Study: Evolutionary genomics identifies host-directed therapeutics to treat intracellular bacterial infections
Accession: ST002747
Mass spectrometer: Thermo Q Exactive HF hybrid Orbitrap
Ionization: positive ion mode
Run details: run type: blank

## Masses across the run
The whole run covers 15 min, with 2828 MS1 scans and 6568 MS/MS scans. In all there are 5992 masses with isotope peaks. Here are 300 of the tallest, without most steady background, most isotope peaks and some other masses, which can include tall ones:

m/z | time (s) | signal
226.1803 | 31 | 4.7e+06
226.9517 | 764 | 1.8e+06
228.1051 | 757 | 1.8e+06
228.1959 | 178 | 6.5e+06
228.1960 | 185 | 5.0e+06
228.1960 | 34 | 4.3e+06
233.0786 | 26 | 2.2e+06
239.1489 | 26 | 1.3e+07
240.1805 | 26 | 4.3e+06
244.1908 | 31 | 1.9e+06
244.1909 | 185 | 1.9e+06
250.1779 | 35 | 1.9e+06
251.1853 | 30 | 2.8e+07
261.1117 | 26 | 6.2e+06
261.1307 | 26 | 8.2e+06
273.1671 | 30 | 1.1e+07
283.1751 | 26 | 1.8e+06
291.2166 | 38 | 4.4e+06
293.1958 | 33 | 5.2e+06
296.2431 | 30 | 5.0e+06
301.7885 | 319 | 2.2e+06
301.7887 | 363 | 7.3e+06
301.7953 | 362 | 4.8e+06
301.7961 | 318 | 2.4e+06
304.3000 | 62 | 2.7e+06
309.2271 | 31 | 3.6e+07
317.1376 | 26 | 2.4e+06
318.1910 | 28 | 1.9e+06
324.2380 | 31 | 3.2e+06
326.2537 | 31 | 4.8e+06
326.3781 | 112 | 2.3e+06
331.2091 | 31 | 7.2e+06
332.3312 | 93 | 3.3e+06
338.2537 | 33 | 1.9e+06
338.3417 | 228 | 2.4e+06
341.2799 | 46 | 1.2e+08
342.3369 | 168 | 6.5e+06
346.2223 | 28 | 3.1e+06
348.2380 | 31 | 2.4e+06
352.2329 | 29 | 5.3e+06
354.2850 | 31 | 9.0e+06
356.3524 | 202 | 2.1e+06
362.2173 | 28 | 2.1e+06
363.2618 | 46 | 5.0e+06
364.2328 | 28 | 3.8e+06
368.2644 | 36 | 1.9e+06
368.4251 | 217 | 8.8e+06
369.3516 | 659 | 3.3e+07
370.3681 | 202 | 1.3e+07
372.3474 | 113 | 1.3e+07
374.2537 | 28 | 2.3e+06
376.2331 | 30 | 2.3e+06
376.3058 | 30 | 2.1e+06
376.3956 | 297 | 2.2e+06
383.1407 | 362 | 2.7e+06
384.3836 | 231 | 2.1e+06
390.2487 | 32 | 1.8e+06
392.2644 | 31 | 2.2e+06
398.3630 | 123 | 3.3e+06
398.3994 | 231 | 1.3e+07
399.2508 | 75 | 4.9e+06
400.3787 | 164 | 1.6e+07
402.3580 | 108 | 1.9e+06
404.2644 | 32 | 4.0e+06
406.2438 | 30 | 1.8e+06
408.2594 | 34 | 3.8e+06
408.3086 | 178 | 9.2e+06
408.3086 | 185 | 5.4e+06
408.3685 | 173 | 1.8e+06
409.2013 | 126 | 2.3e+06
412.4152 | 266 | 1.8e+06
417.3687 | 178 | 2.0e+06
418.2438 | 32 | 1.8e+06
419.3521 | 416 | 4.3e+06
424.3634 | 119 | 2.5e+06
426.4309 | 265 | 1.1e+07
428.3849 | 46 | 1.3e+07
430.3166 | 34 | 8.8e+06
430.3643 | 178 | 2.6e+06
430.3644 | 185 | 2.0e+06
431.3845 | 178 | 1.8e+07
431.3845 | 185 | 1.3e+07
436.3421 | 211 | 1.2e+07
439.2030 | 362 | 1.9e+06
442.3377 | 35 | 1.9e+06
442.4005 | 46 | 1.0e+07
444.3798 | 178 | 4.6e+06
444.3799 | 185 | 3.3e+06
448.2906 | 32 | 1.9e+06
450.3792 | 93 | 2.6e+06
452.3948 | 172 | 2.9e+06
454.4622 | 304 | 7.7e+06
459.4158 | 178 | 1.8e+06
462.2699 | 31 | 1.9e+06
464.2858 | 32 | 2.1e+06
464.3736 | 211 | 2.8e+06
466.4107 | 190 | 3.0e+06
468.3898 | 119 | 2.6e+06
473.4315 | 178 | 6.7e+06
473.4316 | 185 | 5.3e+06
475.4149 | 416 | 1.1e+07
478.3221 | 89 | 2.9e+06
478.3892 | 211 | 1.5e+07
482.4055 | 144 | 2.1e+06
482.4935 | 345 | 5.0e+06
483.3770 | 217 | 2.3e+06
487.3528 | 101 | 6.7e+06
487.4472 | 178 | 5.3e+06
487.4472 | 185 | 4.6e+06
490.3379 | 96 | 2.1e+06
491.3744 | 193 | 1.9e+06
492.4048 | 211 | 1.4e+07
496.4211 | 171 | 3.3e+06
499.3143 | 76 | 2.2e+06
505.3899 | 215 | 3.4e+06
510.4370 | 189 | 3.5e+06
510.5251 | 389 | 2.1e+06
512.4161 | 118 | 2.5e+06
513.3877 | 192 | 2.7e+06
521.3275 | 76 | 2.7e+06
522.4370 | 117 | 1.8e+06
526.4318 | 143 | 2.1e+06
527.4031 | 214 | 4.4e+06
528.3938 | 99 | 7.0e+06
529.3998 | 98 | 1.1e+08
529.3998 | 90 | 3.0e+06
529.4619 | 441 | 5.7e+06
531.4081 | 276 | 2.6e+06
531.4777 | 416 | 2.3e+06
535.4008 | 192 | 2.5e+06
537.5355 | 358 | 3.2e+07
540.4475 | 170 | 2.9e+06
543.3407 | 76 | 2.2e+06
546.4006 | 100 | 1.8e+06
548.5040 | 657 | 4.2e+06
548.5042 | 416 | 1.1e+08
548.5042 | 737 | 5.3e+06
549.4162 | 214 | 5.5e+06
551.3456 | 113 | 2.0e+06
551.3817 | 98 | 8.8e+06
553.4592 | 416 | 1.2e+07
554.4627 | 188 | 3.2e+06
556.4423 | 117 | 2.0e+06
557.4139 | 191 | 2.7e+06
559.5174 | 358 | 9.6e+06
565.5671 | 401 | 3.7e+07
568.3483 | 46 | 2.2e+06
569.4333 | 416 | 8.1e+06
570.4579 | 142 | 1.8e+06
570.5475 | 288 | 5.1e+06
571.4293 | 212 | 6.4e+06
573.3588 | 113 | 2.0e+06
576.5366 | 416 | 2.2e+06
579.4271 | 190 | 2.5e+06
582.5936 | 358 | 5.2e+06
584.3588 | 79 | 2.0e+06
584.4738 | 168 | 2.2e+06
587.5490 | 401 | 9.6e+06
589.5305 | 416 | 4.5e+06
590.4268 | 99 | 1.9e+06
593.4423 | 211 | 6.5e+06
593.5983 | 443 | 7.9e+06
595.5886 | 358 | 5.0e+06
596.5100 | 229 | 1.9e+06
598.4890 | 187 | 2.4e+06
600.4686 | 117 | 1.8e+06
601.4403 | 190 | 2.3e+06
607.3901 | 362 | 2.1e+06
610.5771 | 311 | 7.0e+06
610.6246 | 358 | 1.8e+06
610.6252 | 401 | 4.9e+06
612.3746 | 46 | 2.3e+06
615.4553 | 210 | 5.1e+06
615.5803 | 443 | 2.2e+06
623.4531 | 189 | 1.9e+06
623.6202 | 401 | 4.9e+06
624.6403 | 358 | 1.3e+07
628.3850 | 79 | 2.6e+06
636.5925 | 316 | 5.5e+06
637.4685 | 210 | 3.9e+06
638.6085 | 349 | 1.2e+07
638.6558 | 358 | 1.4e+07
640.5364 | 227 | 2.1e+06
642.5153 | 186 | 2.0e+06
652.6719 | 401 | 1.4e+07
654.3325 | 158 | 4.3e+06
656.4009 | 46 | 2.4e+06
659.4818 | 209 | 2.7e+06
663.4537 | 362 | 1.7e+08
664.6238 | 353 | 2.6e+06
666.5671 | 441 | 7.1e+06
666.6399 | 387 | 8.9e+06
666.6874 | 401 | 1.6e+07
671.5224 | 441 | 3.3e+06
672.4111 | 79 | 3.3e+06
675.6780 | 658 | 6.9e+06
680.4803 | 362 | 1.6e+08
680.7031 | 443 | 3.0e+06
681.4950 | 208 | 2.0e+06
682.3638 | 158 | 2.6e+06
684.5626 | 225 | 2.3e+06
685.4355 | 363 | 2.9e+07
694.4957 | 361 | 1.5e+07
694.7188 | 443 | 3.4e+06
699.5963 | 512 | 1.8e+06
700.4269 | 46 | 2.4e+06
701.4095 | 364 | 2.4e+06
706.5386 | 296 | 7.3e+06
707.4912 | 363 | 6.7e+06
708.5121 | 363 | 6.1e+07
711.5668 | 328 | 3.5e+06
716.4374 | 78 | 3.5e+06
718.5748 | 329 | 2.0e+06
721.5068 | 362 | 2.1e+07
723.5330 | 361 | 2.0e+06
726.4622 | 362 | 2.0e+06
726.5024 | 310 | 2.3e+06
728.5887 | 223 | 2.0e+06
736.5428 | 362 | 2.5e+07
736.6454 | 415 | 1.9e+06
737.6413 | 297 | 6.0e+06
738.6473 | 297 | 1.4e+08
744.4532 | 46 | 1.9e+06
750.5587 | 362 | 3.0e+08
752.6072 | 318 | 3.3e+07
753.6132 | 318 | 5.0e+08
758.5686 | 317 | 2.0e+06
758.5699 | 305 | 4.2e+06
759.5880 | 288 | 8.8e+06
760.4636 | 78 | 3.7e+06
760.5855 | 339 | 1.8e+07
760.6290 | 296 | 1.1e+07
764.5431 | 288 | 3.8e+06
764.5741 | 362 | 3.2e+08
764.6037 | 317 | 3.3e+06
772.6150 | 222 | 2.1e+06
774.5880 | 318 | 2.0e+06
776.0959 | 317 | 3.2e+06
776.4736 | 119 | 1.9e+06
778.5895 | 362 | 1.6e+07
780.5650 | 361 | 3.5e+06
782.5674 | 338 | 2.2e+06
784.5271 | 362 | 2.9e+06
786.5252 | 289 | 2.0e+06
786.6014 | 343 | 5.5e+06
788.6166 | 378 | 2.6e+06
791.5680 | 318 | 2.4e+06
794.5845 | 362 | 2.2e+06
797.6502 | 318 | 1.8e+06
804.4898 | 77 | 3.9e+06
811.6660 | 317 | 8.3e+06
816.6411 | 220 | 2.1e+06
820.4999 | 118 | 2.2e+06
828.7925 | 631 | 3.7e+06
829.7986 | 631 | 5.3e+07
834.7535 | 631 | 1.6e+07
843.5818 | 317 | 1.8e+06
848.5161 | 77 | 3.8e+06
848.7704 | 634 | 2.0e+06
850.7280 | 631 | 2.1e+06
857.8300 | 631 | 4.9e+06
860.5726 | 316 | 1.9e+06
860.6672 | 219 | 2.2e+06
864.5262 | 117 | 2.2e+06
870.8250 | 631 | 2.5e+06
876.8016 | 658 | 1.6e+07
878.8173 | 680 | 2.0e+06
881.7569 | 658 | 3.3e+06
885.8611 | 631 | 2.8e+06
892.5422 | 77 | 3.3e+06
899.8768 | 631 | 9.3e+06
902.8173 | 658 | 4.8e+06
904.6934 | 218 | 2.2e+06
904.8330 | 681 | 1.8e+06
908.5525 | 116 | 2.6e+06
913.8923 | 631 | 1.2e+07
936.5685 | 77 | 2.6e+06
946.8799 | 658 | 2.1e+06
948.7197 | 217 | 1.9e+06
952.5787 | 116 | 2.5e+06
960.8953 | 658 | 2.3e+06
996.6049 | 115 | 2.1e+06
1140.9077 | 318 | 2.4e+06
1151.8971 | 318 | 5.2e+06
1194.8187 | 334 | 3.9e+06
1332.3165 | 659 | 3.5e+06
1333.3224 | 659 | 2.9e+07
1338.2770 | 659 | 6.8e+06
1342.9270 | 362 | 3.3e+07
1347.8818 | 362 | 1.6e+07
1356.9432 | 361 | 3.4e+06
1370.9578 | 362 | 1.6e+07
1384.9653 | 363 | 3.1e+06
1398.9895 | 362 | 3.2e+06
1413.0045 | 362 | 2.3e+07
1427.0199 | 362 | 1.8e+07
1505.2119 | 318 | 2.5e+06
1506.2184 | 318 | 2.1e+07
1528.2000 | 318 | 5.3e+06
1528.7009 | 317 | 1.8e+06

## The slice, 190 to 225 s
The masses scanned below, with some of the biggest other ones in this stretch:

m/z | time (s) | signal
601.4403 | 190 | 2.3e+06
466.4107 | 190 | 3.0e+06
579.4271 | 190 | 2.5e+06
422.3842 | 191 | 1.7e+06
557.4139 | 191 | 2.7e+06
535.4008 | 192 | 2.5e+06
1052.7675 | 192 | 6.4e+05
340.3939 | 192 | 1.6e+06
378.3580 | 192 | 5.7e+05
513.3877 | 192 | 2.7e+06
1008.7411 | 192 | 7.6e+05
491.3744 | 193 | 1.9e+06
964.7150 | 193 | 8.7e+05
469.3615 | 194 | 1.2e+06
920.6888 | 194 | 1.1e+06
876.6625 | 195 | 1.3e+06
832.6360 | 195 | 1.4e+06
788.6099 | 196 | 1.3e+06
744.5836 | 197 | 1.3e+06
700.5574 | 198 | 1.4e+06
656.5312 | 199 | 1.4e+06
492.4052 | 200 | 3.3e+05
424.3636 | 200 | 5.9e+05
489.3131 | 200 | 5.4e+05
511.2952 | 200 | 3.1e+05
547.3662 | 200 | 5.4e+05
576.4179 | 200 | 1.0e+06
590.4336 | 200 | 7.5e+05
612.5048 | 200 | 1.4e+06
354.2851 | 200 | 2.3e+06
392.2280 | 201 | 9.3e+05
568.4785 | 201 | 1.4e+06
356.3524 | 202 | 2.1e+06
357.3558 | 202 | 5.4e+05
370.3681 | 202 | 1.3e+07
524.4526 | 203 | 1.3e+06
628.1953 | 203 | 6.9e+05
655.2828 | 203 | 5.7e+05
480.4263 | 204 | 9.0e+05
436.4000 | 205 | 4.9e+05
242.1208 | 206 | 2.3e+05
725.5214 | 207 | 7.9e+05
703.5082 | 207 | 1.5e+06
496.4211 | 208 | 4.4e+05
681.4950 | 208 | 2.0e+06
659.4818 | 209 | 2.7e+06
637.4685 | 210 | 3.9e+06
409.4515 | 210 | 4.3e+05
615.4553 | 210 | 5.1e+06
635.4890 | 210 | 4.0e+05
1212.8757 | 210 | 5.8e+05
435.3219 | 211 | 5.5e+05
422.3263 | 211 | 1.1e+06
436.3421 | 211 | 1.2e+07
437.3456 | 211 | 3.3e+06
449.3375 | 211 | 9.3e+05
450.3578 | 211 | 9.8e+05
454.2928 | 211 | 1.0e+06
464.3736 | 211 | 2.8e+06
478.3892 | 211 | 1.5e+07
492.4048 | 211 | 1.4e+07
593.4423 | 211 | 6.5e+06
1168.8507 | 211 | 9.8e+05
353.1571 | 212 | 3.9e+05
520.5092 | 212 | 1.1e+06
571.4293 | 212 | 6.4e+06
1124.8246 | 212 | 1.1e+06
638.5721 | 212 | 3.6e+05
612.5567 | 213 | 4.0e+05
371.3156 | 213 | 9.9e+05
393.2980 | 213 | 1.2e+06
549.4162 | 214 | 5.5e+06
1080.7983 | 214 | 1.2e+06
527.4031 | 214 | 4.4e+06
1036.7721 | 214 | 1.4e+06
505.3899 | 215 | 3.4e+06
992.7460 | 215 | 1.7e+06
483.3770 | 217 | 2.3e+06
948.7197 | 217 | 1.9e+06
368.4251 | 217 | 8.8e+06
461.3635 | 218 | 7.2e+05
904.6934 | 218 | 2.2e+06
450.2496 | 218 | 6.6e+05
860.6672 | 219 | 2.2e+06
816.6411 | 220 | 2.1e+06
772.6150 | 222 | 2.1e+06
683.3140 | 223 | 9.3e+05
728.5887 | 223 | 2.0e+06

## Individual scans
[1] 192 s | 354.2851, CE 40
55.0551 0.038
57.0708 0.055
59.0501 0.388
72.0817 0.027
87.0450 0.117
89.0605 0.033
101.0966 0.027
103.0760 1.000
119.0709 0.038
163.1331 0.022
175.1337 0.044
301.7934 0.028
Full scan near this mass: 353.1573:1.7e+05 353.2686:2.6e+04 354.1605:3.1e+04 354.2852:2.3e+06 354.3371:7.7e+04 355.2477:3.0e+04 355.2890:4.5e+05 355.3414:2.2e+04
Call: C17H40NO6+; most likely C17H36O6 as [M+NH4]+. No structure assigned. Likely class: Organooxygen compounds.
Peak assignments:
57.0708 C4H9+
59.0501 C3H7O+
87.0450 C4H7O2+
103.0760 C5H11O2+
175.1337 C9H19O3+
Chance of each structure for C17H36O6 [M+NH4]+:
CCCCOCCOCCOCOCCOCCOCCCC: 0.38
something else: 0.62

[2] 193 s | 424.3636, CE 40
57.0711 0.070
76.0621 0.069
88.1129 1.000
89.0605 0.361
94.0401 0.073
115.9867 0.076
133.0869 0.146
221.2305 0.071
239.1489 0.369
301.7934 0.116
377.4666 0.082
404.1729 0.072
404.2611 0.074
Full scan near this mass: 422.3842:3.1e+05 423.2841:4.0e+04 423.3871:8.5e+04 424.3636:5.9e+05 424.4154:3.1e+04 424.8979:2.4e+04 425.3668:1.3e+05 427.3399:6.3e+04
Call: Ion formula probably C22H50NO6+. A better scan would help confirm this.
Peak assignments:
57.0711 C4H9+

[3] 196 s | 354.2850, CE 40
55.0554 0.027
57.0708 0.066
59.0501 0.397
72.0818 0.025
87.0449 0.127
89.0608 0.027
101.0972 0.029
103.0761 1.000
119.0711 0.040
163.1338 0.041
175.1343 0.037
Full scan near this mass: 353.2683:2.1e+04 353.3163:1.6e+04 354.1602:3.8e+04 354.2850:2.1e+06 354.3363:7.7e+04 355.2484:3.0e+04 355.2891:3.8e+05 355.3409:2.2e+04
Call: C17H40NO6+; most likely C17H36O6 as [M+NH4]+. No structure assigned.
Peak assignments:
57.0708 C4H9+
59.0501 C3H7O+
87.0449 C4H7O2+
103.0761 C5H11O2+
163.1338 C8H19O3+ loss of C9H21NO3
Chance of each structure for C17H36O6 [M+NH4]+:
CCCCOCCOCCOCOCCOCCOCCCC: 0.38
something else: 0.62

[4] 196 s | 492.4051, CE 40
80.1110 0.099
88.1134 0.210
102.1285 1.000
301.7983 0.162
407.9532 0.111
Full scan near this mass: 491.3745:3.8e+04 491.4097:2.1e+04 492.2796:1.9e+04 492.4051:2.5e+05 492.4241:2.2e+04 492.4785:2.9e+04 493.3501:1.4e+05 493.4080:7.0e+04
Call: Ion formula C30H54NO4+; adduct and structure open.
Peak assignments:
88.1134 C5H14N+
102.1285 C6H16N+

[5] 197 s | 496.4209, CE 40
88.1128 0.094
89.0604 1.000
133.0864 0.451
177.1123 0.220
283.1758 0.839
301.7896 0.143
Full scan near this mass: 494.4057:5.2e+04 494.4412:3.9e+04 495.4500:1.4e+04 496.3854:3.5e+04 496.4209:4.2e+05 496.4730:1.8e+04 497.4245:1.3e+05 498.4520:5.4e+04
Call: C26H58NO7+; most likely C26H54O7 as [M+NH4]+. No structure assigned. Likely class: Organooxygen compounds.

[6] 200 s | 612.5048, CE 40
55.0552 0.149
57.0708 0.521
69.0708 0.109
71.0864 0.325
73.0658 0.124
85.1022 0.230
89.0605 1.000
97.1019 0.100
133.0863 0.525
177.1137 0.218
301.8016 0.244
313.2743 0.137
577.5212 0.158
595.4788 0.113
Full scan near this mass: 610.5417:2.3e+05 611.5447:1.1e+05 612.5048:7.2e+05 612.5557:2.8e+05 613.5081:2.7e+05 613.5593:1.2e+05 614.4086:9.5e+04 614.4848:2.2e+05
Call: [M+NH4]+ of C32H66O9; a weak lead is CCCCCCCCCCCCCCCCOCCOCCOCCOCCOCCOCCOCCOCCO or something close to it.
Peak assignments:
55.0552 C4H7+
57.0708 C4H9+
69.0708 C5H9+
71.0864 C5H11+
73.0658 C4H9O+
85.1022 C6H13+
97.1019 C7H13+
Chance of each structure for C32H66O9 [M+NH4]+:
CCCCCCCCCCCCCCCCOCCOCCOCCOCCOCCOCCOCCOCCO: 0.43
something else: 0.57

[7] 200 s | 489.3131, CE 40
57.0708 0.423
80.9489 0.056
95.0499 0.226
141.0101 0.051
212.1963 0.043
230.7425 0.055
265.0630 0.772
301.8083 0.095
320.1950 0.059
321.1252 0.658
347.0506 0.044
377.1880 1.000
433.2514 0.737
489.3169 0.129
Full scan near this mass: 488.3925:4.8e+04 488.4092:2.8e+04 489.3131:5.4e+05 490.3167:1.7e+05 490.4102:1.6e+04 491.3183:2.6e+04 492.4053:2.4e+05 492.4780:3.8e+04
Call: Ion formula probably C29H46O4P+. This ion alone may not settle the call.

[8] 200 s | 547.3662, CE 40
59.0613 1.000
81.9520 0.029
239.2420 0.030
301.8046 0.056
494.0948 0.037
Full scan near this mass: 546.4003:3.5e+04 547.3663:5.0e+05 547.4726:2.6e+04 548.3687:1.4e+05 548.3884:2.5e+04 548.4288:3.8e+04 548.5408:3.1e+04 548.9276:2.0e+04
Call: Ion formula probably C31H52N2O4P+. This ion alone may not settle the call.
Peak assignments:
59.0613 C2H7N2+

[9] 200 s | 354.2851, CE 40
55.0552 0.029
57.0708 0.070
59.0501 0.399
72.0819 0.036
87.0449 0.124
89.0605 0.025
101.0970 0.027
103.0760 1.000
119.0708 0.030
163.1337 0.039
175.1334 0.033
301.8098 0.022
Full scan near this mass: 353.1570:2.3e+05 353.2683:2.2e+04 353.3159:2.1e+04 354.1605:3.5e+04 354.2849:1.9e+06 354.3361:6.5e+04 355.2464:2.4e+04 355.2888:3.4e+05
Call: C17H40NO6+; most likely C17H36O6 as [M+NH4]+. No structure assigned. Likely class: Organooxygen compounds.
Peak assignments:
57.0708 C4H9+
59.0501 C3H7O+
87.0449 C4H7O2+
103.0760 C5H11O2+
Chance of each structure for C17H36O6 [M+NH4]+:
CCCCOCCOCCOCOCCOCCOCCCC: 0.38
something else: 0.62

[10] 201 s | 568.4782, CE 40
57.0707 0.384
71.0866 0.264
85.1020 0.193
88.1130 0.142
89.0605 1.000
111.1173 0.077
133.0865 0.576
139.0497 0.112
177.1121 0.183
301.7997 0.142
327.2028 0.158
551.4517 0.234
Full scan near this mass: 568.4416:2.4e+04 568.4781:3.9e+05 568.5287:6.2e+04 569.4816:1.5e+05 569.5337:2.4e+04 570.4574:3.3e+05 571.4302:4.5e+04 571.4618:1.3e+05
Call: [M+NH4]+ of C30H62O8; a weak lead is CCCCCCCCCCCCCCCCOCCOCCOCCOCCOCCOCCOCCO or something close to it. Likely class: Organooxygen compounds.
Peak assignments:
57.0707 C4H9+
71.0866 C5H11+
85.1020 C6H13+
111.1173 C8H15+
327.2028 C14H31O8+

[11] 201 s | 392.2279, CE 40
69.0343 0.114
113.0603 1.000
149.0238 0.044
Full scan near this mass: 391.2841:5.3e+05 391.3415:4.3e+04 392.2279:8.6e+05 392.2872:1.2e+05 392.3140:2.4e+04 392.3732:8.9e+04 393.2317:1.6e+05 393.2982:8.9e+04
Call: Ion formula C18H34NO8+; adduct and structure open.
Peak assignments:
69.0343 C4H5O+
113.0603 C6H9O2+
149.0238 C8H5O3+

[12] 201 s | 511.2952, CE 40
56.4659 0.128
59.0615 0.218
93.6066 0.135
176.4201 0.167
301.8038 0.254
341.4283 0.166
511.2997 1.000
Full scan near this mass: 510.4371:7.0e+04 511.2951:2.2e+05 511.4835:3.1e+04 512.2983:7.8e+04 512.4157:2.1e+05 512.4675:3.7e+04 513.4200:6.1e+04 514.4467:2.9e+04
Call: Ion formula probably C29H45NaO4P+. This ion alone may not settle the call. Much of the strong signal is not assigned to this ion.

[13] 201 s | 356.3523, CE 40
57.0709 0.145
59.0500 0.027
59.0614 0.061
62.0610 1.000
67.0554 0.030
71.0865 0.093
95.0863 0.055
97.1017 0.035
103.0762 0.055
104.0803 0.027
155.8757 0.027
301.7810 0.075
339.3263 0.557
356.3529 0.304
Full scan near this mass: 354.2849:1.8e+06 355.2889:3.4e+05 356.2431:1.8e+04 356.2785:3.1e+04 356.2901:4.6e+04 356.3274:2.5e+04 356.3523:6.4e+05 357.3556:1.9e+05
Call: Level 3: NAE 20:0 | C22H45NO2 | [M+H]+. Branching and the place of the chain on the backbone are not determined.
Peak assignments:
57.0709 C4H9+
62.0610 C2H8NO+
71.0865 C5H11+
95.0863 C7H11+
103.0762 C5H11O2+
356.3529 C22H46NO2+ precursor

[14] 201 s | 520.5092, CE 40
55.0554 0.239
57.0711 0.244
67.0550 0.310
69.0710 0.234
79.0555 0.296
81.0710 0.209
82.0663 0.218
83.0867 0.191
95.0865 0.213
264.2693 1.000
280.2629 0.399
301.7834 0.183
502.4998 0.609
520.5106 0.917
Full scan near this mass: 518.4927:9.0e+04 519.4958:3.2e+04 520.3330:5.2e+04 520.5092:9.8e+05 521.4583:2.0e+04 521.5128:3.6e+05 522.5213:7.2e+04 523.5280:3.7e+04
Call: Fragments are those of a ceramide. Mass fits Cer 18:1;O2/16:0, C34H67NO3, as [M+H-H2O]+. Double-bond positions are not determined.
Peak assignments:
55.0554 C4H7+
57.0711 C4H9+
67.0550 C5H7+
69.0710 C5H9+
79.0555 C6H7+
81.0710 C6H9+
82.0663 C5H8N+
83.0867 C6H11+
95.0865 C7H11+
520.5106 C34H66NO2+ precursor

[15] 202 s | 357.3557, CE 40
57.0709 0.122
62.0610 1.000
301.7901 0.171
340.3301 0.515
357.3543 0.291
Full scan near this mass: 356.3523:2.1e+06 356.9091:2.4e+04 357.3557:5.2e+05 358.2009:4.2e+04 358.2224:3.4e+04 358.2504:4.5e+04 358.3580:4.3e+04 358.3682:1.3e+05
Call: Likely Arachidoyl Ethanolamide, CCCCCCCCCCCCCCCCCCCC(=O)NCCO or a close isomer (C22H45NO2, [M+H]+). Likely class: Organonitrogen compounds. What was isolated is the M+1 isotope of that ion.

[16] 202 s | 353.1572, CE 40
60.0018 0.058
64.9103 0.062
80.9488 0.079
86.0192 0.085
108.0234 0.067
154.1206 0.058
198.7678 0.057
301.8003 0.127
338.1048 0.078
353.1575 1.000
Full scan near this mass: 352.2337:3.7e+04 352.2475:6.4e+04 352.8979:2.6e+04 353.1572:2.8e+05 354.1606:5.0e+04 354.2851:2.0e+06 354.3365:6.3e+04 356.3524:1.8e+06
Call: Ion formula C16H26NaO7+; adduct and structure open. This ion alone may not settle the call.

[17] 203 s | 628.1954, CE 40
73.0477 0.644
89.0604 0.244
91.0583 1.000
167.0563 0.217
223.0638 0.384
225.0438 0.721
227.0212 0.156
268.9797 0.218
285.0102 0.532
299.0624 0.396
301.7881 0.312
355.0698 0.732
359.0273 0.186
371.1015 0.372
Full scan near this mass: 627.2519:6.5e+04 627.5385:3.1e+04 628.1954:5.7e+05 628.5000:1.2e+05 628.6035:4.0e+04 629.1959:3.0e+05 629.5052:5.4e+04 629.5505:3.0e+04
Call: Low-mass fragments fit 89.0604 C4H9O2+. Often a marker: 89.0604 (polyethylene glycol unit); isomers are possible. No confident formula. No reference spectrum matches.

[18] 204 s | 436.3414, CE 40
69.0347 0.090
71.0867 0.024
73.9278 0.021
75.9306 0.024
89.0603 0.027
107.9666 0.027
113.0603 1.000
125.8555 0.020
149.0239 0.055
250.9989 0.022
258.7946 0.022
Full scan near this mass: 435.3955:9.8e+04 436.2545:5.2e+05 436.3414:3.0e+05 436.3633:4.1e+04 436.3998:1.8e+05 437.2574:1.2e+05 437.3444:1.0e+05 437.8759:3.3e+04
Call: C26H46NO4+; most likely C26H42O4 as [M+NH4]+. No structure assigned. The spectrum may be mixed.
Peak assignments:
69.0347 C4H5O+
113.0603 C6H9O2+
149.0239 C8H5O3+

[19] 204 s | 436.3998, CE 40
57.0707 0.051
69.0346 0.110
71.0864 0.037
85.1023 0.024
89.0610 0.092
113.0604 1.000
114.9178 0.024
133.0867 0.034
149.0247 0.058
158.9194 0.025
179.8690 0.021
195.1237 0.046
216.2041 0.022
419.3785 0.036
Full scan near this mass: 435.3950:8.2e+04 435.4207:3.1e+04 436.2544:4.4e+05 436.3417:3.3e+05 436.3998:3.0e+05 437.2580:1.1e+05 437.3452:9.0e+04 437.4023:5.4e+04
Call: Ion formula probably C24H54NO5+. The call may need more than this one scan. The spectrum may be mixed.
Peak assignments:
57.0707 C4H9+
69.0346 C4H5O+
113.0604 C6H9O2+
195.1237 C8H19O5+
Chance of each structure for C24H50O5 [M+NH4]+:
2-[2-[2-(2-hexadecoxyethoxy)ethoxy]ethoxy]ethanol, CCCCCCCCCCCCCCCCOCCOCCOCCOCCO: 0.51
something else: 0.49

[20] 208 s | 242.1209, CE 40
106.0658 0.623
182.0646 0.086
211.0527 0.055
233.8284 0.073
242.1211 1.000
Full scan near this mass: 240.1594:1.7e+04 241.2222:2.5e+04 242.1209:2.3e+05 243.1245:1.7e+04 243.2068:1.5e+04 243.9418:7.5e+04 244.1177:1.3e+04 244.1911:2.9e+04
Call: Ion formula probably C12H20NO2S+.
Peak assignments:
106.0658 C7H8N+ loss of C5H12O2S
182.0646 C9H12NOS+ loss of C3H8O
242.1211 C12H20NO2S+ precursor

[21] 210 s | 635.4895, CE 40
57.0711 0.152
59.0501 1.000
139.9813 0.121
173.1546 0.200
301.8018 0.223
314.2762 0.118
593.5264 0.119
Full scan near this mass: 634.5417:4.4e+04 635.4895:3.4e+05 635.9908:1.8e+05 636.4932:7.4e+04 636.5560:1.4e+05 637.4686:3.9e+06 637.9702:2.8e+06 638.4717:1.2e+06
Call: Low-mass fragments fit 173.1546 C10H21O2+, 59.0501 C3H7O+. No confident formula. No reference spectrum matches.

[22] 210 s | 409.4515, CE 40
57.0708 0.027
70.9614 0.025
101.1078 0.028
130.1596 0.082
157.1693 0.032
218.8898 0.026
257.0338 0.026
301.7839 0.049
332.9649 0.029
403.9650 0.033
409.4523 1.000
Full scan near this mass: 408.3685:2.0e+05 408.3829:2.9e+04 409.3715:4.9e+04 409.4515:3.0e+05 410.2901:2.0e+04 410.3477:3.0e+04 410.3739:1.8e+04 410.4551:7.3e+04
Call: Ion formula C27H57N2+; adduct and structure open. This ion alone may not settle the call.

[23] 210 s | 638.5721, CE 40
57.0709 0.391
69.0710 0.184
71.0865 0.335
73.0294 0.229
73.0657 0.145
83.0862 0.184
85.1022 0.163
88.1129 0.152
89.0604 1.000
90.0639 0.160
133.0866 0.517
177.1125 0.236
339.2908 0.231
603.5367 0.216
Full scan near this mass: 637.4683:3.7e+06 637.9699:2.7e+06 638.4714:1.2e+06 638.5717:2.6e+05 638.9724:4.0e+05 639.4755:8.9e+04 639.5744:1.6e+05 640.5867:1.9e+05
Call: Ion formula probably C39H76NO5+. The spectrum may be mixed.
Peak assignments:
57.0709 C4H9+
69.0710 C5H9+
71.0865 C5H11+
73.0294 C3H5O2+
73.0657 C4H9O+
83.0862 C6H11+
85.1022 C6H13+
339.2908 C21H39O3+
603.5367 C39H71O4+ loss of H2O + NH3

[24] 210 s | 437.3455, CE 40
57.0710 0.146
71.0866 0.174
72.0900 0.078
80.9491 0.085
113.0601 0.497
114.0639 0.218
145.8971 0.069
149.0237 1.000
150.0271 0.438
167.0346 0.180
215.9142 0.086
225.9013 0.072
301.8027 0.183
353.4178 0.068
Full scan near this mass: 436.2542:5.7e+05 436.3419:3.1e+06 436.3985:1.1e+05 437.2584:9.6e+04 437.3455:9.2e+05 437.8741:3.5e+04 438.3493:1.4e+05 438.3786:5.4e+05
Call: Ion formula probably C26H46NO4+. What was isolated is the M+1 isotope of that ion.

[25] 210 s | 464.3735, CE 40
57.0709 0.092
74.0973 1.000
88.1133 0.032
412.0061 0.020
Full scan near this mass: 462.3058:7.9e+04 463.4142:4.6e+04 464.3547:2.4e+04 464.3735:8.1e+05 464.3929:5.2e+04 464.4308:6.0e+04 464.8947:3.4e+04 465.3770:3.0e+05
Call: Ion formula probably C28H50NO4+.
Peak assignments:
57.0709 C4H9+

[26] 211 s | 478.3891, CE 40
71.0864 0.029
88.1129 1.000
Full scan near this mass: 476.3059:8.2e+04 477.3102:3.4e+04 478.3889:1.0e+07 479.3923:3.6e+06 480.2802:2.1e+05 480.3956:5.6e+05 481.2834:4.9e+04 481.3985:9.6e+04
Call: Ion formula C29H52NO4+; adduct and structure open. Likely class: Steroids and steroid derivatives.
Peak assignments:
88.1129 C5H14N+

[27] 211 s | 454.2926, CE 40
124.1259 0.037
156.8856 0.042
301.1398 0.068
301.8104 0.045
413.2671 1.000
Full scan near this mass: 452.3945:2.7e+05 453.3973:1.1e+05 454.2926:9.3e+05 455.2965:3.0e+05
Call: Ion formula probably C26H41NNaO4+. This ion alone may not settle the call.

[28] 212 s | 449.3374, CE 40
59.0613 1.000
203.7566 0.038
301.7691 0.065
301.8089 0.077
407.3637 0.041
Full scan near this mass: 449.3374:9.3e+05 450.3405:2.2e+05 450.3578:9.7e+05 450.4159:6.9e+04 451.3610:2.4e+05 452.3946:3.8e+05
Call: Ion formula probably C26H45N2O4+.
Peak assignments:
59.0613 C2H7N2+
Chance of each structure for C26H41NO4 [M+NH4]+:
CC(CCC(=O)NCC(=O)O)C1CCC2C3CC=C4CC(O)CCC4(C)C3CCC12C: 0.15
something else: 0.85

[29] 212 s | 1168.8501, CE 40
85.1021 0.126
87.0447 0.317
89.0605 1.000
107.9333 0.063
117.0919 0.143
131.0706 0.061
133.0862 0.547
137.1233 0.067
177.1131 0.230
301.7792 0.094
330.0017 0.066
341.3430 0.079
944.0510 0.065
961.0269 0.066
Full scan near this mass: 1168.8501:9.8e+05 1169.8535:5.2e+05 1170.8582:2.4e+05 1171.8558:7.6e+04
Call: [M+NH4]+ of C58H118O21; a weak lead is CCCCCCCCCCCCCCCCCCOCCOCCOCCOCCOCCOCCOCCOCCOCCOCCOCCOCCOCCOCCOCCOCCOCCOCCOCCOCCO or something close to it.
Peak assignments:
85.1021 C6H13+
87.0447 C4H7O2+
89.0605 C4H9O2+
117.0919 C6H13O2+
131.0706 C6H11O3+
133.0862 C6H13O3+
177.1131 C8H17O4+
341.3430 C22H45O2+

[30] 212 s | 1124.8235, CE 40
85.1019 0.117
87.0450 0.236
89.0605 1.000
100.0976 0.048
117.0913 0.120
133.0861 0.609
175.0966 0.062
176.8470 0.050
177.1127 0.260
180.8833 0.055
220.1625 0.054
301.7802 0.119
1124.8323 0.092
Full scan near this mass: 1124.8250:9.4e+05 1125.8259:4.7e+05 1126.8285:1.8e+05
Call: [M+NH4]+ of C56H114O20; a weak lead is CCCCCCCCCCCCCCCCCCOCCOCCOCCOCCOCCOCCOCCOCCOCCOCCOCCOCCOCCOCCOCCOCCOCCOCCOCCO or something close to it.
Peak assignments:
85.1019 C6H13+
87.0450 C4H7O2+
89.0605 C4H9O2+
117.0913 C6H13O2+
133.0861 C6H13O3+
177.1127 C8H17O4+
1124.8323 C56H118NO20+ precursor
Chance of each structure for C56H114O20 [M+NH4]+:
CCCCCCCCCCCCCCCCCCOCCOCCOCCOCCOCCOCCOCCOCCOCCOCCOCCOCCOCCOCCOCCOCCOCCOCCOCCO: 0.41
something else: 0.59

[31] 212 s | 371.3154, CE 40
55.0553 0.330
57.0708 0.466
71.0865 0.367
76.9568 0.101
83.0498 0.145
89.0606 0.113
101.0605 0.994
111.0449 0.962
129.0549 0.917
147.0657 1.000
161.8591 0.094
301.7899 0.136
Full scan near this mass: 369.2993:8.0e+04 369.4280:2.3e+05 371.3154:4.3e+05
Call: C22H42O4, seen as [M+H]+. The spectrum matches Di(2-ethylhexyl) adipate, C(CCCC(=O)OCC(CC)CCCC)C(=O)OCC(CC)CCCC (MSI level 2).
Peak assignments:
55.0553 C4H7+
57.0708 C4H9+
71.0865 C5H11+
83.0498 C5H7O+
101.0605 C5H9O2+
111.0449 C6H7O2+
129.0549 C6H9O3+
147.0657 C6H11O4+

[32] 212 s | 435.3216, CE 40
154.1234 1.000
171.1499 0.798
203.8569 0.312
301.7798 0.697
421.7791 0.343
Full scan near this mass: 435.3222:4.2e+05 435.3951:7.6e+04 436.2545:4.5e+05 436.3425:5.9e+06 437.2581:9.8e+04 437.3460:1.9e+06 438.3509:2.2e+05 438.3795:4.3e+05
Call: Ion formula probably C25H43N2O4+.
Peak assignments:
154.1234 C9H16NO+
171.1499 C9H19N2O+

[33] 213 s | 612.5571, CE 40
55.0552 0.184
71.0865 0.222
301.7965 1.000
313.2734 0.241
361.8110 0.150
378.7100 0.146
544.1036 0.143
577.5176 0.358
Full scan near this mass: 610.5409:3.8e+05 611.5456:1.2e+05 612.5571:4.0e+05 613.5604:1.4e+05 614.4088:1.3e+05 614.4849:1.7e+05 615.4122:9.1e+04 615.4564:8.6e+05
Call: Ion formula probably C37H74NO5+. Much of the strong signal is not assigned to this ion.

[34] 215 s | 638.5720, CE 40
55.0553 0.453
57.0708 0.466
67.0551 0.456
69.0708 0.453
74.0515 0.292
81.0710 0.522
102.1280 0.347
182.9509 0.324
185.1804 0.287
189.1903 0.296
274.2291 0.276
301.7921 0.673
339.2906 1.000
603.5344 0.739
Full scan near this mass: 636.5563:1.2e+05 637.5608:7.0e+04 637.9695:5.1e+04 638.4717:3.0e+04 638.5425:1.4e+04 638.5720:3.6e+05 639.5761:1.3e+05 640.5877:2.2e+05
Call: Ion formula C39H76NO5+; adduct and structure open. Likely class: Glycerolipids.
Peak assignments:
55.0553 C4H7+
57.0708 C4H9+
67.0551 C5H7+
69.0708 C5H9+
81.0710 C6H9+
339.2906 C21H39O3+

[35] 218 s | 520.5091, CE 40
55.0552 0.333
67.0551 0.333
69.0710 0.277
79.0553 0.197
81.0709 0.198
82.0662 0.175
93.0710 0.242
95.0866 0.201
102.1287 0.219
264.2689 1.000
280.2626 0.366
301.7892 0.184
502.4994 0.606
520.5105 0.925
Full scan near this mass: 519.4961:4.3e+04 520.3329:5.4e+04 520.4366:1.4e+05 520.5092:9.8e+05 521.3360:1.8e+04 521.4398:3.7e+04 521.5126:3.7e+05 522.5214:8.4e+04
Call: ceramide; Cer 18:1;O2/16:0; C34H67NO3; [M+H-H2O]+. Double-bond positions are not determined.
Peak assignments:
55.0552 C4H7+
67.0551 C5H7+
69.0710 C5H9+
79.0553 C6H7+
81.0709 C6H9+
82.0662 C5H8N+
93.0710 C7H9+
95.0866 C7H11+
102.1287 C6H16N+
520.5105 C34H66NO2+ precursor

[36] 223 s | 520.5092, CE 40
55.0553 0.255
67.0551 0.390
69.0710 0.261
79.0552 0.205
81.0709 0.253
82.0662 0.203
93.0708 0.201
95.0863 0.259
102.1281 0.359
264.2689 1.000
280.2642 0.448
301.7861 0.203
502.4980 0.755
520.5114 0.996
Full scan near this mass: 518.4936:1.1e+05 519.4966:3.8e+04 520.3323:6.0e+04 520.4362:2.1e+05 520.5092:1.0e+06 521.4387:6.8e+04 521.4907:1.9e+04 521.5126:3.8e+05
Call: ceramide; Cer 18:1;O2/16:0; C34H67NO3; [M+H-H2O]+.
Peak assignments:
55.0553 C4H7+
67.0551 C5H7+
69.0710 C5H9+
79.0552 C6H7+
81.0709 C6H9+
82.0662 C5H8N+
93.0708 C7H9+
95.0863 C7H11+
102.1281 C6H16N+
520.5114 C34H66NO2+ precursor

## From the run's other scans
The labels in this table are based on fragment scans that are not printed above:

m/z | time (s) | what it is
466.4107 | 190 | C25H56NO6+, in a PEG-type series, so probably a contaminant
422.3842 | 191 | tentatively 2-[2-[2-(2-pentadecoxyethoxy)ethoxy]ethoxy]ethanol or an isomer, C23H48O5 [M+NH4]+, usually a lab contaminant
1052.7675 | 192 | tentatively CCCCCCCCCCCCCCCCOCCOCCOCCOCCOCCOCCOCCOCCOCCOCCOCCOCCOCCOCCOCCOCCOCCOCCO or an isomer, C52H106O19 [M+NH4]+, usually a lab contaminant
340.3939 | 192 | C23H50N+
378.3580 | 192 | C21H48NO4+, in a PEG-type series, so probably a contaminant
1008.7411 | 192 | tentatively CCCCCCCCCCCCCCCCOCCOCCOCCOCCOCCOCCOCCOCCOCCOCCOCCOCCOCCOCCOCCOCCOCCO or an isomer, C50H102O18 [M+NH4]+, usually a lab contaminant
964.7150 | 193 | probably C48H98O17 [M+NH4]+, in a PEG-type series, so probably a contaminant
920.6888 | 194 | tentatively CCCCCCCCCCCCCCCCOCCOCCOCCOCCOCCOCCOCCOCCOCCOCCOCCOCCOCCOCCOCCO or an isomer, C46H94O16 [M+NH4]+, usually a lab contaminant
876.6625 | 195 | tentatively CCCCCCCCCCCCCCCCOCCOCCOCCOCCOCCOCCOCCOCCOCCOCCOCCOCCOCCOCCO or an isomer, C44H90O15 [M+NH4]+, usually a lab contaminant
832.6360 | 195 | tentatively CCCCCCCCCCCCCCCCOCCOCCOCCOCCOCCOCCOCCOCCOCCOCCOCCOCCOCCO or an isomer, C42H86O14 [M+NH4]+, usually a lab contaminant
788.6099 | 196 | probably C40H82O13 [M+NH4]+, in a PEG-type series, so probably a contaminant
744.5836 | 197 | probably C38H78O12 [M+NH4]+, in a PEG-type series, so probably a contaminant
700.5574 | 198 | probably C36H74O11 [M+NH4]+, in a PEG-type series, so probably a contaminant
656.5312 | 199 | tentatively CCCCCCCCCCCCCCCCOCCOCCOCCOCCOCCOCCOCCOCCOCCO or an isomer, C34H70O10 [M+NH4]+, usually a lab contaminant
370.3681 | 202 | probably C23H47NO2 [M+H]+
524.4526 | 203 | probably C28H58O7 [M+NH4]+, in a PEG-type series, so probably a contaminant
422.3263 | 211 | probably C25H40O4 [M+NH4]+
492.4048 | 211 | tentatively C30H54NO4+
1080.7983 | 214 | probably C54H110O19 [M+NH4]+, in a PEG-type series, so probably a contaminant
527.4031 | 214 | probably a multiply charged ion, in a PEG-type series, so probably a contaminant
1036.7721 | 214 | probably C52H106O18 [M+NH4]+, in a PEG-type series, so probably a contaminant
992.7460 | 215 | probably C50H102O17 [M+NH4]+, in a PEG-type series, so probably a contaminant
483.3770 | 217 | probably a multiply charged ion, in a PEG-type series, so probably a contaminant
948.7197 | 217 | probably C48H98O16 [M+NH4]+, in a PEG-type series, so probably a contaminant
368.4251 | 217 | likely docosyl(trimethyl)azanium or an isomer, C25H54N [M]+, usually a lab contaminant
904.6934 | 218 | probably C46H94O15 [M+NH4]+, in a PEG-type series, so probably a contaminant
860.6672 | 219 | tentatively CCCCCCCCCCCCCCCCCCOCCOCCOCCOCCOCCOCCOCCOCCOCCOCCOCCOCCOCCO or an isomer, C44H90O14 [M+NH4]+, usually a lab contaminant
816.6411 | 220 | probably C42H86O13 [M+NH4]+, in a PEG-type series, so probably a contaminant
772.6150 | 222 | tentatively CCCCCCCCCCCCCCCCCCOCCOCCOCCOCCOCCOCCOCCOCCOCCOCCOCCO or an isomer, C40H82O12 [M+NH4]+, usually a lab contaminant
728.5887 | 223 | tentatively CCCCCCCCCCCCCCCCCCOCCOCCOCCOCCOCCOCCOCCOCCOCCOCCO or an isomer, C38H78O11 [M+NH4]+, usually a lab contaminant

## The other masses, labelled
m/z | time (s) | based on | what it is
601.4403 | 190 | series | likely a PEG-type polymer or detergent, one of a series with steps of C2H4O
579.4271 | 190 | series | likely a PEG-type polymer or detergent, one of a series with steps of C2H4O
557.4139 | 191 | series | likely a PEG-type polymer or detergent, one of a series with steps of C2H4O
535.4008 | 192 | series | likely a PEG-type polymer or detergent, one of a series with steps of C2H4O
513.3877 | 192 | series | likely a PEG-type polymer or detergent, one of a series with steps of C2H4O
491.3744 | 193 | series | likely a PEG-type polymer or detergent, one of a series with steps of C2H4O
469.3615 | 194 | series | likely a PEG-type polymer or detergent, one of a series with steps of C2H4O
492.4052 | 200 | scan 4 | C30H54NO4+
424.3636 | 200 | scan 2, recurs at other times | tentatively C22H50NO6+ (perhaps background, or a peak's tail)
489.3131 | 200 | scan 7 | tentatively C29H46O4P+
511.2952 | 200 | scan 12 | tentatively C29H45NaO4P+ (the spectrum may be mixed)
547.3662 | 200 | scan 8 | tentatively C31H52N2O4P+
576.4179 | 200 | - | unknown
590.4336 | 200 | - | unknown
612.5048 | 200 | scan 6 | tentatively CCCCCCCCCCCCCCCCOCCOCCOCCOCCOCCOCCOCCOCCO or an isomer, C32H66O9 [M+NH4]+, usually a lab contaminant
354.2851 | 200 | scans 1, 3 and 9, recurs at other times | probably C17H36O6 [M+NH4]+ (perhaps background, or a peak's tail)
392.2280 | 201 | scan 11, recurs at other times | C18H34NO8+ (perhaps background, or a peak's tail)
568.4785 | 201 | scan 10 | tentatively CCCCCCCCCCCCCCCCOCCOCCOCCOCCOCCOCCOCCO or an isomer, C30H62O8 [M+NH4]+, usually a lab contaminant
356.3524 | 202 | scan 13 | NAE 20:0, C22H45NO2 [M+H]+
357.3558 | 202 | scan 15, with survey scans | probably an isotope peak of 356.3524
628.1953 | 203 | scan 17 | unknown
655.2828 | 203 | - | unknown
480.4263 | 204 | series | likely a PEG-type polymer or detergent, one of a series with steps of C2H4O
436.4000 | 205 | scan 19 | tentatively C24H54NO5+ (the spectrum may be mixed), in a PEG-type series, so probably a contaminant
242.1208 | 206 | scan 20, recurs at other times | tentatively C12H20NO2S+ (perhaps background, or a peak's tail)
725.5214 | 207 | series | likely a PEG-type polymer or detergent, one of a series with steps of C2H4O
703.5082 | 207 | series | likely a PEG-type polymer or detergent, one of a series with steps of C2H4O
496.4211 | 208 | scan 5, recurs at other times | probably C26H54O7 [M+NH4]+ (perhaps background, or a peak's tail)
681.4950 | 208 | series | likely a PEG-type polymer or detergent, one of a series with steps of C2H4O
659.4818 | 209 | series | likely a PEG-type polymer or detergent, one of a series with steps of C2H4O
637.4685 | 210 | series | likely a PEG-type polymer or detergent, one of a series with steps of C2H4O
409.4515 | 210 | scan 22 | probably C27H57N2+
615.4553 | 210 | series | likely a PEG-type polymer or detergent, one of a series with steps of C2H4O
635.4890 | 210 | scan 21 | unknown
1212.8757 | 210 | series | likely a PEG-type polymer or detergent, one of a series with steps of C2H4O
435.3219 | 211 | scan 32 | tentatively C25H43N2O4+
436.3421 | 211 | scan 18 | probably C26H42O4 [M+NH4]+ (the spectrum may be mixed)
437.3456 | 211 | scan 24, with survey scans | probably an isotope peak of 436.3421
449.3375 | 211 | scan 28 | tentatively C26H45N2O4+
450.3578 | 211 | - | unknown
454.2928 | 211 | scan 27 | tentatively C26H41NNaO4+
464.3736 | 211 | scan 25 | tentatively C28H50NO4+
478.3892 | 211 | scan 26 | C29H52NO4+
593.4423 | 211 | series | likely a PEG-type polymer or detergent, one of a series with steps of C2H4O
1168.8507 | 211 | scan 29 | tentatively CCCCCCCCCCCCCCCCCCOCCOCCOCCOCCOCCOCCOCCOCCOCCOCCOCCOCCOCCOCCOCCOCCOCCOCCOCCOCCO or an isomer, C58H118O21 [M+NH4]+, usually a lab contaminant
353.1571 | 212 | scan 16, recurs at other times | probably C16H26NaO7+ (perhaps background, or a peak's tail)
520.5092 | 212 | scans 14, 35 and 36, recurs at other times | Cer 18:1;O2/16:0, C34H67NO3 [M+H-H2O]+ (perhaps background, or a peak's tail)
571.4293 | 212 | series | likely a PEG-type polymer or detergent, one of a series with steps of C2H4O
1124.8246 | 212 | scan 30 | tentatively CCCCCCCCCCCCCCCCCCOCCOCCOCCOCCOCCOCCOCCOCCOCCOCCOCCOCCOCCOCCOCCOCCOCCOCCOCCO or an isomer, C56H114O20 [M+NH4]+, usually a lab contaminant
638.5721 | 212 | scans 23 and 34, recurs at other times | tentatively C39H76NO5+ (the spectrum may be mixed) (perhaps background, or a peak's tail)
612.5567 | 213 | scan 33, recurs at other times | tentatively C37H74NO5+ (the spectrum may be mixed) (perhaps background, or a peak's tail)
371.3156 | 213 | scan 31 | putatively Di(2-ethylhexyl) adipate, C22H42O4 [M+H]+, usually a lab contaminant
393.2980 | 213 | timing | probably [M+Na]+ of the molecule that gives 371.3156 (putatively Di(2-ethylhexyl) adipate), usually a lab contaminant
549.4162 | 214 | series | likely a PEG-type polymer or detergent, one of a series with steps of C2H4O
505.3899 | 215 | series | likely a PEG-type polymer or detergent, one of a series with steps of C2H4O
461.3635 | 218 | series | likely a PEG-type polymer or detergent, one of a series with steps of C2H4O
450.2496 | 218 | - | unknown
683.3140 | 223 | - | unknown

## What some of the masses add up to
- At 213 s, 2 masses probably come from one molecule, putatively Di(2-ethylhexyl) adipate (C22H42O4), usually a lab contaminant: 371.3156 [M+H]+ and 393.2980 [M+Na]+.